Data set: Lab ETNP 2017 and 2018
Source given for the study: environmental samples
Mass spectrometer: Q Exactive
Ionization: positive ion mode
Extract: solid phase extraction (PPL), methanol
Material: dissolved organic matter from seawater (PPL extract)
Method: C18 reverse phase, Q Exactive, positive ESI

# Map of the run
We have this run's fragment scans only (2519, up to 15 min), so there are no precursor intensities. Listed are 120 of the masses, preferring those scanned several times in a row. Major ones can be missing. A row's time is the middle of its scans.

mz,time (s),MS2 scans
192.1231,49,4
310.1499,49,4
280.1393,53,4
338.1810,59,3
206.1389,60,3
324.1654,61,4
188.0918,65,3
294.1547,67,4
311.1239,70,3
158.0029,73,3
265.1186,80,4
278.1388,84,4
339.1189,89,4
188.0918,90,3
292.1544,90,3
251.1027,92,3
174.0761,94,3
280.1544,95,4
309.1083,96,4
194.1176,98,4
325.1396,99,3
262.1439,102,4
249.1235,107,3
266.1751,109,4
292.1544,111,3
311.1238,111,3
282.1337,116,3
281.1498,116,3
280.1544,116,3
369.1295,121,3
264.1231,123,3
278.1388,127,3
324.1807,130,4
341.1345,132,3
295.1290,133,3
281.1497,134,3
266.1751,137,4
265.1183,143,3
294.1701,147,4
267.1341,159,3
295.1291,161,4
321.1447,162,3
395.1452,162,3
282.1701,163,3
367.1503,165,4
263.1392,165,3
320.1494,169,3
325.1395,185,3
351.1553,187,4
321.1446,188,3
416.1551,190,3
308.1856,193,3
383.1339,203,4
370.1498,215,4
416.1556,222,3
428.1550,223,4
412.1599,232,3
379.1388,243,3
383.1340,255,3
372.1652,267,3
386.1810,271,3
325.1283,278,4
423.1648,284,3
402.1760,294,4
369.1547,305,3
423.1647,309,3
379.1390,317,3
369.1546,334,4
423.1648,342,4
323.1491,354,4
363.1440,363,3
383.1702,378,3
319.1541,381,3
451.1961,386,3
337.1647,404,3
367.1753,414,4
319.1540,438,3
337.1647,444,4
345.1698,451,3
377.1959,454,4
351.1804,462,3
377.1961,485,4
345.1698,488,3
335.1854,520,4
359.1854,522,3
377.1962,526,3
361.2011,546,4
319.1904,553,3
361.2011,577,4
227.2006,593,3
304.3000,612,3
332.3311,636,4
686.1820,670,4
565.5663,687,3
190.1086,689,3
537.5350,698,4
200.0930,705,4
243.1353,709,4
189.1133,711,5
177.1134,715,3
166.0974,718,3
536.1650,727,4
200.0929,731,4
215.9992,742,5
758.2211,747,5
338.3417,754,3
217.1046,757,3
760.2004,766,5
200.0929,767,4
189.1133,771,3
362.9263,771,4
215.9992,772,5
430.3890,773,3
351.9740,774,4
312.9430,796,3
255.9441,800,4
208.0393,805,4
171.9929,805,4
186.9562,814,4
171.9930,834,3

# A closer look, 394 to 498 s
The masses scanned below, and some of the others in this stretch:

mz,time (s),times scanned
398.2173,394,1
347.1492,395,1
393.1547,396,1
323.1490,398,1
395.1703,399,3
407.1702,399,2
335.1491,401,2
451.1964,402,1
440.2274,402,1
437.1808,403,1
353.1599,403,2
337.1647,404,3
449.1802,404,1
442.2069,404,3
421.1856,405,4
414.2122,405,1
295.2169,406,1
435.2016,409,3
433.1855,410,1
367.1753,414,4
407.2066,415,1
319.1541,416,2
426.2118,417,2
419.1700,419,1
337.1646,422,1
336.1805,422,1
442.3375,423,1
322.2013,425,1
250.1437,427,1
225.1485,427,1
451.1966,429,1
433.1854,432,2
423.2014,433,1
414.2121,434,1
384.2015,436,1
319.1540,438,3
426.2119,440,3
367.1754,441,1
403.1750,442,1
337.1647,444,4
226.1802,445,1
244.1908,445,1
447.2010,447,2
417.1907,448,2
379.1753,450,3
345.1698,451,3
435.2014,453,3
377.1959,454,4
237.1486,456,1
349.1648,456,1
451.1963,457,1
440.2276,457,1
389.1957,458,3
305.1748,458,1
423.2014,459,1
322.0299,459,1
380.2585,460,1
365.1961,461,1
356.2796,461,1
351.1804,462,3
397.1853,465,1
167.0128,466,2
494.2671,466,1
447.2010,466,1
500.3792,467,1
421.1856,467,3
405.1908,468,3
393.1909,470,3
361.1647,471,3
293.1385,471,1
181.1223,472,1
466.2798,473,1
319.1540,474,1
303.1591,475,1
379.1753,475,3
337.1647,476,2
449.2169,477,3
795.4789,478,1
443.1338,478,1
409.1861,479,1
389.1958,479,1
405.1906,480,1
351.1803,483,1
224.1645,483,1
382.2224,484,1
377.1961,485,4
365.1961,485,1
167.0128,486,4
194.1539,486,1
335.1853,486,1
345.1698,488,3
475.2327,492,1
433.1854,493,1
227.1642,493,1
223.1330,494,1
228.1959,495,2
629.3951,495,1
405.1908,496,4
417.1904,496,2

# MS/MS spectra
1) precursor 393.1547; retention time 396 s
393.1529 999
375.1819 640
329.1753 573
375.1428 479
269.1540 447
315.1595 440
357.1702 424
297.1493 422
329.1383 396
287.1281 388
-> Best ion formula, uncertain: C20H25O8+.
Peaks:
269.1540: C18H21O2+
287.1281: C17H19O4+
297.1493: C19H21O3+ (CH4O5 lost)
315.1595: C19H23O4+ (CH2O4 lost)
329.1383: C19H21O5+ (CH2O2 + H2O lost)
375.1428: C20H23O7+ (H2O lost)
393.1529: precursor

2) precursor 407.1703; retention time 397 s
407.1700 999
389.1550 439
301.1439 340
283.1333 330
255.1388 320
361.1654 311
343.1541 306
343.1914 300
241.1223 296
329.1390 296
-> C21H27O8+; most likely C21H26O8 as [M+H]+. No structure assigned.
Peaks:
241.1223: C16H17O2+
255.1388: C17H19O2+
283.1333: C18H19O3+
301.1439: C18H21O4+
329.1390: C19H21O5+ (C2H6O3 lost)
343.1541: C20H23O5+ (CH2O2 + H2O lost)
361.1654: C20H25O6+ (CH2O2 lost)
407.1700: precursor

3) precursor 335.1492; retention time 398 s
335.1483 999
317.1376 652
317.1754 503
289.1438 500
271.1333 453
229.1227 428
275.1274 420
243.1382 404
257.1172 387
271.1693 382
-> C18H23O6+; most likely C18H22O6 as [M+H]+. No structure assigned.
Peaks:
229.1227: C15H17O2+
243.1382: C16H19O2+ (C2H4O4 lost)
257.1172: C16H17O3+ (C2H6O3 lost)
271.1333: C17H19O3+ (CH2O2 + H2O lost)
275.1274: C16H19O4+ (C2H4O2 lost)
289.1438: C17H21O4+ (CH2O2 lost)
317.1376: C18H21O5+ (H2O lost)
335.1483: precursor

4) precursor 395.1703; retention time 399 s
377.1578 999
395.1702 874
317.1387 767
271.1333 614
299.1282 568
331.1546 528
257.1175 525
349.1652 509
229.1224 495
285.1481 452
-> C20H27O8+; most likely C20H26O8 as [M+H]+. No structure assigned.
Peaks:
229.1224: C15H17O2+
257.1175: C16H17O3+
271.1333: C17H19O3+
285.1481: C18H21O3+
299.1282: C18H19O4+
317.1387: C18H21O5+ (C2H6O3 lost)
331.1546: C19H23O5+ (CH2O2 + H2O lost)
349.1652: C19H25O6+ (CH2O2 lost)
395.1702: precursor

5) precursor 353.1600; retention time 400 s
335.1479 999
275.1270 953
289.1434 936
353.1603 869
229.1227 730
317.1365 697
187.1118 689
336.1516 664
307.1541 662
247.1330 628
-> C18H25O7+; most likely C18H24O7 as [M+H]+. No structure assigned.
Peaks:
187.1118: C13H15O+
229.1227: C15H17O2+
247.1330: C15H19O3+
275.1270: C16H19O4+ (C2H6O3 lost)
289.1434: C17H21O4+ (CH2O2 + H2O lost)
307.1541: C17H23O5+ (CH2O2 lost)
353.1603: precursor

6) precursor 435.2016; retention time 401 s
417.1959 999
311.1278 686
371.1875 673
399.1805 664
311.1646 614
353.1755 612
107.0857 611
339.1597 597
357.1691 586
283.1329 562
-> Best ion formula, uncertain: C23H31O8+.
Peaks:
107.0857: C8H11+
283.1329: C18H19O3+
311.1646: C20H23O3+
339.1597: C21H23O4+
353.1755: C22H25O4+
357.1691: C21H25O5+ (C2H6O3 lost)
399.1805: C23H27O6+ (2 H2O lost)

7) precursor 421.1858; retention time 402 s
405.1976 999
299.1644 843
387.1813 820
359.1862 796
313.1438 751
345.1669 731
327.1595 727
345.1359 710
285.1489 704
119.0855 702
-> C22H29O8+; most likely C22H28O8 as [M+H]+. No structure assigned.
Peaks:
119.0855: C9H11+
285.1489: C18H21O3+
299.1644: C19H23O3+
313.1438: C19H21O4+
327.1595: C20H23O4+ (C2H6O4 lost)
359.1862: C21H27O5+ (CH2O3 lost)

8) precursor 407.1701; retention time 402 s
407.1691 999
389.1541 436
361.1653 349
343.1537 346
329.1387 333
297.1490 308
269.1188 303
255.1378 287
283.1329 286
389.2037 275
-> C21H27O8+; most likely C21H26O8 as [M+H]+. No structure assigned.
Peaks:
255.1378: C17H19O2+
283.1329: C18H19O3+
297.1490: C19H21O3+
329.1387: C19H21O5+ (C2H6O3 lost)
343.1537: C20H23O5+ (CH2O2 + H2O lost)
361.1653: C20H25O6+ (CH2O2 lost)
407.1691: precursor

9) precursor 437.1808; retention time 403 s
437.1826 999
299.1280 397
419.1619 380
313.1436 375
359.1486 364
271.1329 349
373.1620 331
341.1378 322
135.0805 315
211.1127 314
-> Best ion formula, uncertain: C22H29O9+.
Peaks:
135.0805: C9H11O+
211.1127: C15H15O+
271.1329: C17H19O3+
299.1280: C18H19O4+
313.1436: C19H21O4+
341.1378: C20H21O5+
359.1486: C20H23O6+ (C2H6O3 lost)
437.1826: precursor
Candidates for C22H28O9 [M+H]+, with the chance of each:
0.20 holocanthone, CC(=O)OC1C(=O)OC2CC3C(C)=CC(=O)C(O)C3(C)C3C4(O)OCC23C1C(C)C4O
0.80 none of these

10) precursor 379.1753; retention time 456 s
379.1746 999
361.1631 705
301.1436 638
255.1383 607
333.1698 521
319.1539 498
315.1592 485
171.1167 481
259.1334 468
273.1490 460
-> C20H27O7+; most likely C20H26O7 as [M+H]+. No structure assigned.
Peaks:
171.1167: C13H15+
255.1383: C17H19O2+
259.1334: C16H19O3+
273.1490: C17H21O3+
301.1436: C18H21O4+ (C2H6O3 lost)
315.1592: C19H23O4+ (CH2O2 + H2O lost)
319.1539: C18H23O5+ (C2H4O2 lost)
333.1698: C19H25O5+ (CH2O2 lost)
379.1746: precursor

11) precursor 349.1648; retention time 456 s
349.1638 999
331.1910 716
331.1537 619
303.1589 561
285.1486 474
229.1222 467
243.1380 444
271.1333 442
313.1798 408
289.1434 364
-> C19H25O6+; most likely C19H24O6 as [M+H]+. No structure assigned.
Peaks:
229.1222: C15H17O2+
243.1380: C16H19O2+
271.1333: C17H19O3+ (C2H6O3 lost)
285.1486: C18H21O3+ (CH2O2 + H2O lost)
289.1434: C17H21O4+ (C2H4O2 lost)
303.1589: C18H23O4+ (CH2O2 lost)
331.1537: C19H23O5+ (H2O lost)
349.1638: precursor

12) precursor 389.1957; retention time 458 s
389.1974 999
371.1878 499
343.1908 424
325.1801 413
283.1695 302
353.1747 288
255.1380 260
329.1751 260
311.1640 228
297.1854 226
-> The ion is C22H29O6+.
Peaks:
255.1380: C17H19O2+
283.1695: C19H23O2+
297.1854: C20H25O2+ (C2H4O4 lost)
311.1640: C20H23O3+ (C2H6O3 lost)
325.1801: C21H25O3+ (CH2O2 + H2O lost)
329.1751: C20H25O4+ (C2H4O2 lost)
343.1908: C21H27O4+ (CH2O2 lost)
353.1747: C22H25O4+ (2 H2O lost)
389.1974: precursor

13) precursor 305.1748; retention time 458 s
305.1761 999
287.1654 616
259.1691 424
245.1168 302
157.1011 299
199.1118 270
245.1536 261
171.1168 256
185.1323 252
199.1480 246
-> The ion is C18H25O4+.
Peaks:
157.1011: C12H13+
171.1168: C13H15+
185.1323: C14H17+
199.1118: C14H15O+
199.1480: C15H19+
245.1168: C15H17O3+ (C3H8O lost)
245.1536: C16H21O2+ (C2H4O2 lost)
259.1691: C17H23O2+ (CH2O2 lost)
305.1761: precursor

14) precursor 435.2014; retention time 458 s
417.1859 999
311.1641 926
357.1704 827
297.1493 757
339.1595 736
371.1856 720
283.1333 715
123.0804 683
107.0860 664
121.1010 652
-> Best ion formula, uncertain: C23H31O8+.
Peaks:
107.0860: C8H11+
121.1010: C9H13+
123.0804: C8H11O+
283.1333: C18H19O3+
297.1493: C19H21O3+
311.1641: C20H23O3+
339.1595: C21H23O4+
357.1704: C21H25O5+ (C2H6O3 lost)
371.1856: C22H27O5+ (CH2O2 + H2O lost)

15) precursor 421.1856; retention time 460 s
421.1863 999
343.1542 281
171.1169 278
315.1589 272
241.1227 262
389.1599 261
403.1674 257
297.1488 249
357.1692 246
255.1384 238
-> C22H29O8+; most likely C22H28O8 as [M+H]+. No structure assigned.
Peaks:
171.1169: C13H15+
241.1227: C16H17O2+
255.1384: C17H19O2+
297.1488: C19H21O3+
315.1589: C19H23O4+
343.1542: C20H23O5+ (C2H6O3 lost)
357.1692: C21H25O5+ (CH2O2 + H2O lost)
389.1599: C21H25O7+ (CH4O lost)
421.1863: precursor

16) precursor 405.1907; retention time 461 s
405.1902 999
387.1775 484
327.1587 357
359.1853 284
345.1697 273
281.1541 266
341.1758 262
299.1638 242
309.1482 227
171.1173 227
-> C22H29O7+; most likely C22H28O7 as [M+H]+. No structure assigned.
Peaks:
171.1173: C13H15+
281.1541: C19H21O2+
299.1638: C19H23O3+
309.1482: C20H21O3+
327.1587: C20H23O4+ (C2H6O3 lost)
341.1758: C21H25O4+ (CH2O2 + H2O lost)
345.1697: C20H25O5+ (C2H4O2 lost)
359.1853: C21H27O5+ (CH2O2 lost)
405.1902: precursor

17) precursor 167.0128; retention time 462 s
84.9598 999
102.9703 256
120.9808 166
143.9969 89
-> Likely inorganic or metal-containing ion.

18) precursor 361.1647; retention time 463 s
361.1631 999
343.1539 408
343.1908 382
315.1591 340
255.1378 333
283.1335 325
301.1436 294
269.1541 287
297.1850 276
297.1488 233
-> C20H25O6+; most likely C20H24O6 as [M+H]+. No structure assigned.
Peaks:
255.1378: C17H19O2+
269.1541: C18H21O2+ (C2H4O4 lost)
283.1335: C18H19O3+ (C2H6O3 lost)
297.1488: C19H21O3+ (CH2O2 + H2O lost)
301.1436: C18H21O4+ (C2H4O2 lost)
315.1591: C19H23O4+ (CH2O2 lost)
343.1539: C20H23O5+ (H2O lost)
361.1631: precursor

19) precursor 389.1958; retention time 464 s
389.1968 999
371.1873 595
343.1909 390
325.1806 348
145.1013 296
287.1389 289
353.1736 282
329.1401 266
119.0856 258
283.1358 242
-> The ion is C22H29O6+.
Peaks:
119.0856: C9H11+
145.1013: C11H13+
325.1806: C21H25O3+ (CH2O2 + H2O lost)
343.1909: C21H27O4+ (CH2O2 lost)
389.1968: precursor
Candidates for C22H28O6 [M+H]+, with the chance of each:
0.16 Quassin, COC1=CC(C)C2CC3OC(=O)CC4C(C)=C(OC)C(=O)C(C2(C)C1=O)C34C
0.06 COC1=CC(C)C2CC3OC(=O)C=C4C(C)C5OCOC5C(C43C)C2(C)C1=O
0.78 none of these

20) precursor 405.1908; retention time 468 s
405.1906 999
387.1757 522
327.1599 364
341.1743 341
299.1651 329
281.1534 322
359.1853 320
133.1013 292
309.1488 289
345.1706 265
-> C22H29O7+; most likely C22H28O7 as [M+H]+. No structure assigned. Class: Prenol lipids.
Peaks:
133.1013: C10H13+
281.1534: C19H21O2+
299.1651: C19H23O3+
309.1488: C20H21O3+
327.1599: C20H23O4+ (C2H6O3 lost)
341.1743: C21H25O4+ (CH2O2 + H2O lost)
345.1706: C20H25O5+ (C2H4O2 lost)
359.1853: C21H27O5+ (CH2O2 lost)
405.1906: precursor

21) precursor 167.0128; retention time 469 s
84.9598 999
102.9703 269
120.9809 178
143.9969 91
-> Likely inorganic or metal-containing ion.

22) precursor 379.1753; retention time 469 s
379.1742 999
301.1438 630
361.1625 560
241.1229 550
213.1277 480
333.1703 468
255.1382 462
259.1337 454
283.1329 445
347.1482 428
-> C20H27O7+; most likely C20H26O7 as [M+H]+. No structure assigned.
Peaks:
213.1277: C15H17O+
241.1229: C16H17O2+
255.1382: C17H19O2+
259.1337: C16H19O3+
283.1329: C18H19O3+
301.1438: C18H21O4+ (C2H6O3 lost)
333.1703: C19H25O5+ (CH2O2 lost)
347.1482: C19H23O6+ (CH4O lost)
379.1742: precursor

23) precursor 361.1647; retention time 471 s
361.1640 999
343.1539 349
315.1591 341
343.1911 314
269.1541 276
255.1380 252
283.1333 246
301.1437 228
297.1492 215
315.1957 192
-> C20H25O6+; most likely C20H24O6 as [M+H]+. No structure assigned.
Peaks:
255.1380: C17H19O2+
269.1541: C18H21O2+ (C2H4O4 lost)
283.1333: C18H19O3+ (C2H6O3 lost)
297.1492: C19H21O3+ (CH2O2 + H2O lost)
301.1437: C18H21O4+ (C2H4O2 lost)
315.1591: C19H23O4+ (CH2O2 lost)
343.1539: C20H23O5+ (H2O lost)
361.1640: precursor

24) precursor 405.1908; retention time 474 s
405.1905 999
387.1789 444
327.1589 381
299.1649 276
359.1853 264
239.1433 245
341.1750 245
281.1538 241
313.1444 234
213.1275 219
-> C22H29O7+; most likely C22H28O7 as [M+H]+. No structure assigned.
Peaks:
213.1275: C15H17O+
239.1433: C17H19O+
281.1538: C19H21O2+
299.1649: C19H23O3+
313.1444: C19H21O4+ (C3H8O3 lost)
327.1589: C20H23O4+ (C2H6O3 lost)
341.1750: C21H25O4+ (CH2O2 + H2O lost)
359.1853: C21H27O5+ (CH2O2 lost)
405.1905: precursor

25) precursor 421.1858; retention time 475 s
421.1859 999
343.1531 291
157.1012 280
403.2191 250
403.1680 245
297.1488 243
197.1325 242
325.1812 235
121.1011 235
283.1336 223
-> Best ion formula, uncertain: C22H29O8+.
Peaks:
121.1011: C9H13+
157.1012: C12H13+
197.1325: C15H17+
283.1336: C18H19O3+
297.1488: C19H21O3+
325.1812: C21H25O3+ (CH4O5 lost)
343.1531: C20H23O5+ (C2H6O3 lost)
421.1859: precursor

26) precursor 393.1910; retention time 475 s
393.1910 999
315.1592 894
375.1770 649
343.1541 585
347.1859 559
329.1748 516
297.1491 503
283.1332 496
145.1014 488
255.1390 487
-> C21H29O7+; most likely C21H28O7 as [M+H]+. No structure assigned.
Peaks:
145.1014: C11H13+
255.1390: C17H19O2+
283.1332: C18H19O3+
297.1491: C19H21O3+
315.1592: C19H23O4+ (C2H6O3 lost)
329.1748: C20H25O4+ (CH2O2 + H2O lost)
343.1541: C20H23O5+
347.1859: C20H27O5+ (CH2O2 lost)
393.1910: precursor

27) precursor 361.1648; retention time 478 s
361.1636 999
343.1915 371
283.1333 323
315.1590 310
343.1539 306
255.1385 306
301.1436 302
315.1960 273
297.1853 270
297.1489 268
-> C20H25O6+; most likely C20H24O6 as [M+H]+. No structure assigned.
Peaks:
255.1385: C17H19O2+
283.1333: C18H19O3+ (C2H6O3 lost)
297.1489: C19H21O3+ (CH2O2 + H2O lost)
301.1436: C18H21O4+ (C2H4O2 lost)
315.1590: C19H23O4+ (CH2O2 lost)
343.1539: C20H23O5+ (H2O lost)
361.1636: precursor

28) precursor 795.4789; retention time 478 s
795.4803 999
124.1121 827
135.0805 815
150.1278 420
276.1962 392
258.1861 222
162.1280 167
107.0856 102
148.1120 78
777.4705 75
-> Small ions: 162.1280 C11H16N+, 150.1278 C10H16N+, 148.1120 C10H14N+, 135.0805 C9H11O+, 124.1121 C8H14N+, 107.0856 C8H11+.

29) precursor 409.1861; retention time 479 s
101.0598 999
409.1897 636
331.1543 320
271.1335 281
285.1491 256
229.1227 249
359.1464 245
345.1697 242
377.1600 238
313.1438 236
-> Mass differences fit CH4O to 377.1600, CH2O2 + H2O to 345.1697, C6H12O6 to 229.1227. Candidate ion formulas, none certain: C21H29O8+ 0.75. The first would be C21H28O8 as [M+H]+. Under C21H29O8+: assigned product ions: 377.1600 C20H25O7+, 345.1697 C20H25O5+, 331.1543 C19H23O5+, 313.1438 C19H21O4+, 285.1491 C18H21O3+, 271.1335 C17H19O3+, 229.1227 C15H17O2+, 101.0598 C5H9O2+.

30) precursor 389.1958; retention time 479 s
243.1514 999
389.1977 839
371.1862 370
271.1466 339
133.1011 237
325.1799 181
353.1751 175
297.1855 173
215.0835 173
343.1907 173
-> C22H29O6+; most likely C22H28O6 as [M+H]+. No structure assigned.
Peaks:
133.1011: C10H13+
297.1855: C20H25O2+ (C2H4O4 lost)
325.1799: C21H25O3+ (CH2O2 + H2O lost)
343.1907: C21H27O4+ (CH2O2 lost)
353.1751: C22H25O4+ (2 H2O lost)
371.1862: C22H27O5+ (H2O lost)
389.1977: precursor

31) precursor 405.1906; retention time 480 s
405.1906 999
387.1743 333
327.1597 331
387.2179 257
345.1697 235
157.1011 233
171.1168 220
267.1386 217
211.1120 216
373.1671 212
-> C22H29O7+; most likely C22H28O7 as [M+H]+. No structure assigned.
Peaks:
157.1011: C12H13+
171.1168: C13H15+
211.1120: C15H15O+
267.1386: C18H19O2+
327.1597: C20H23O4+ (C2H6O3 lost)
345.1697: C20H25O5+ (C2H4O2 lost)
405.1906: precursor

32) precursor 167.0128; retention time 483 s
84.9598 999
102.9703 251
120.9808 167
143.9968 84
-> Likely inorganic or metal-containing ion.

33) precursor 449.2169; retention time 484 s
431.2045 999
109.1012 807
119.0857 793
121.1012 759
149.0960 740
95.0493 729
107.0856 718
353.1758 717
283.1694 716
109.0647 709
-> C24H33O8+; most likely C24H32O8 as [M+H]+. No structure assigned.
Peaks:
95.0493: C6H7O+
107.0856: C8H11+
109.0647: C7H9O+
109.1012: C8H13+
119.0857: C9H11+
121.1012: C9H13+
149.0960: C10H13O+
283.1694: C19H23O2+
353.1758: C22H25O4+

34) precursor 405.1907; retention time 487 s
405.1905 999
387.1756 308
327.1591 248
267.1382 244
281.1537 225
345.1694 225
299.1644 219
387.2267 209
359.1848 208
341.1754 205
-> C22H29O7+; most likely C22H28O7 as [M+H]+. No structure assigned.
Peaks:
267.1382: C18H19O2+
281.1537: C19H21O2+
299.1644: C19H23O3+
327.1591: C20H23O4+ (C2H6O3 lost)
341.1754: C21H25O4+ (CH2O2 + H2O lost)
345.1694: C20H25O5+ (C2H4O2 lost)
359.1848: C21H27O5+ (CH2O2 lost)
405.1905: precursor

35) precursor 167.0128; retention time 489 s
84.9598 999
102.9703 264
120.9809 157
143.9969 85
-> Likely inorganic or metal-containing ion.

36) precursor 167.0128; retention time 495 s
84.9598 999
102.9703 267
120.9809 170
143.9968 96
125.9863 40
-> Likely inorganic or metal-containing ion.

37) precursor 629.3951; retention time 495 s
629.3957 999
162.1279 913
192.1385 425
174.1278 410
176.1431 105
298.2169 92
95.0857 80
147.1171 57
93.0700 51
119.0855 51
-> Small ions: 174.1278 C12H16N+, 162.1279 C11H16N+, 147.1171 C11H15+, 119.0855 C9H11+, 95.0857 C7H11+, 93.0700 C7H9+. Candidate ion formulas, none certain: C39H53N2O5+ 0.43.

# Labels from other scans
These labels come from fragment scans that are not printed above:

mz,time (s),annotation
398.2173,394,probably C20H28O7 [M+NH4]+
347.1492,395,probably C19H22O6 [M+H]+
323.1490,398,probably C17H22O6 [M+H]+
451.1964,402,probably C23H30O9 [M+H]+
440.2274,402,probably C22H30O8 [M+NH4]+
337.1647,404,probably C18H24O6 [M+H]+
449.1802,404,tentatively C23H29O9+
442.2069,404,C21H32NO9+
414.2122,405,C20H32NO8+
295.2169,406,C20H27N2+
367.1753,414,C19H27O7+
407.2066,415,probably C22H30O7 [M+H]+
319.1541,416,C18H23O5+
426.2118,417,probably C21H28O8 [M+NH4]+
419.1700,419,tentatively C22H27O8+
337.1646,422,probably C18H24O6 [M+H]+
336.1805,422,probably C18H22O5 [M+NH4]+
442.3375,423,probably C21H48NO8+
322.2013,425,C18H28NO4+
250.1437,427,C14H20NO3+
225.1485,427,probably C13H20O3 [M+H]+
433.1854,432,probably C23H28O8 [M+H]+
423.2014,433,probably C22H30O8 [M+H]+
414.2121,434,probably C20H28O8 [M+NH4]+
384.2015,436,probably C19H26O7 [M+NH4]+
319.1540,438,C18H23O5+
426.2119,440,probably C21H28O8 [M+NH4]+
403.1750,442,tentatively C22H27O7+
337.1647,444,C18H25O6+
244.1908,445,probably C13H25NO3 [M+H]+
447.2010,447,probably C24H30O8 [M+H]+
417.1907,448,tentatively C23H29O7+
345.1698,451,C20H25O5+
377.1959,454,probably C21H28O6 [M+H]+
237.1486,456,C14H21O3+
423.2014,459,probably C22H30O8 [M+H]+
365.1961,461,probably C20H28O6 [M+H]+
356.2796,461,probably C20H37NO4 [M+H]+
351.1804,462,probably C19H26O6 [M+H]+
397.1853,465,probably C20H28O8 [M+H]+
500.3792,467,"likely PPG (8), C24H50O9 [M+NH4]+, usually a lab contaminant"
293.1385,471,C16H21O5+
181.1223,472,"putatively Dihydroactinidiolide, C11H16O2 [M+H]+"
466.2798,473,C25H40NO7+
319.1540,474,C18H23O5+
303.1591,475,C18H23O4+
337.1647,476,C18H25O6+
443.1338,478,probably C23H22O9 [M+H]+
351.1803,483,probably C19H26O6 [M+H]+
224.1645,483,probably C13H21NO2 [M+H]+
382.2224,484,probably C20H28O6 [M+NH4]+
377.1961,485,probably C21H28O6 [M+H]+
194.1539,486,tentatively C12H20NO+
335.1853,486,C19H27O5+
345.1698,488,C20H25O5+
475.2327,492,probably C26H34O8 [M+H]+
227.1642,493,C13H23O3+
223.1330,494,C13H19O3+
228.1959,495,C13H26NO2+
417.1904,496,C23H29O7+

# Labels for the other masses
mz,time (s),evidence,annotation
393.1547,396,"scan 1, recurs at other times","tentatively C20H25O8+ (perhaps background, or a peak's tail)"
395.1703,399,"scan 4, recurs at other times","probably C20H26O8 [M+H]+ (perhaps background, or a peak's tail)"
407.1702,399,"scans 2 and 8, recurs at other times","probably C21H26O8 [M+H]+ (perhaps background, or a peak's tail)"
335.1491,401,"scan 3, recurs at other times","probably C18H22O6 [M+H]+ (perhaps background, or a peak's tail)"
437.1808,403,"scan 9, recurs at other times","tentatively C22H29O9+ (perhaps background, or a peak's tail)"
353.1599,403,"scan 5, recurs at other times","probably C18H24O7 [M+H]+ (perhaps background, or a peak's tail)"
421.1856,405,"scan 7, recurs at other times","probably C22H28O8 [M+H]+ (perhaps background, or a peak's tail)"
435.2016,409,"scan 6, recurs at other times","tentatively C23H31O8+ (perhaps background, or a peak's tail)"
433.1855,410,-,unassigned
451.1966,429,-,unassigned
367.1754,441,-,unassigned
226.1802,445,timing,probably [M+H-H2O]+ of the molecule that gives 244.1908 (C13H25NO3)
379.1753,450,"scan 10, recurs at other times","probably C20H26O7 [M+H]+ (perhaps background, or a peak's tail)"
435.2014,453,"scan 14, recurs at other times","tentatively C23H31O8+ (perhaps background, or a peak's tail)"
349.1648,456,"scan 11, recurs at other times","probably C19H24O6 [M+H]+ (perhaps background, or a peak's tail)"
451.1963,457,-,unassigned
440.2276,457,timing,probably [M+NH4]+ of the molecule that gives 423.2014 (C22H30O8)
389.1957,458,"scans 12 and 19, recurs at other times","C22H29O6+ (perhaps background, or a peak's tail)"
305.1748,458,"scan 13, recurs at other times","C18H25O4+ (perhaps background, or a peak's tail)"
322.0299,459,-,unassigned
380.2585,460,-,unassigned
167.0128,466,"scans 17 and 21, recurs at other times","probably an inorganic or metal-containing ion (perhaps background, or a peak's tail)"
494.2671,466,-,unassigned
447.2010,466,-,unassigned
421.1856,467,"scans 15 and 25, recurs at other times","probably C22H28O8 [M+H]+ (perhaps background, or a peak's tail)"
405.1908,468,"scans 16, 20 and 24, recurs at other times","probably C22H28O7 [M+H]+ (perhaps background, or a peak's tail)"
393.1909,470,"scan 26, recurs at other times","probably C21H28O7 [M+H]+ (perhaps background, or a peak's tail)"
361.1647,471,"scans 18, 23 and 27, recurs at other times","probably C20H24O6 [M+H]+ (perhaps background, or a peak's tail)"
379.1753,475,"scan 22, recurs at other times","probably C20H26O7 [M+H]+ (perhaps background, or a peak's tail)"
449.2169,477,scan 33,probably C24H32O8 [M+H]+
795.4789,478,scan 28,unassigned
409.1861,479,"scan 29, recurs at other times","unassigned (perhaps background, or a peak's tail)"
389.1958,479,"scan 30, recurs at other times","probably C22H28O6 [M+H]+ (perhaps background, or a peak's tail)"
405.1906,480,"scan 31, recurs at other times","probably C22H28O7 [M+H]+ (perhaps background, or a peak's tail)"
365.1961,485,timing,probably [M+H]+ of the molecule that gives 382.2224 (C20H28O6)
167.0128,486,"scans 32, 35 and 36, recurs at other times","probably an inorganic or metal-containing ion (perhaps background, or a peak's tail)"
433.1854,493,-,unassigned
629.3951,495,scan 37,unassigned
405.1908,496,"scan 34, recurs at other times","probably C22H28O7 [M+H]+ (perhaps background, or a peak's tail)"

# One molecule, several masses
- At 445 s, 2 masses probably come from one molecule, C13H25NO3: 244.1908 [M+H]+ and 226.1802 [M+H-H2O]+.
- At 459 s, 2 masses probably come from one molecule, C22H30O8: 423.2014 [M+H]+ and 440.2276 [M+NH4]+.
- At 484 s, 2 masses probably come from one molecule, C20H28O6: 382.2224 [M+NH4]+ and 365.1961 [M+H]+.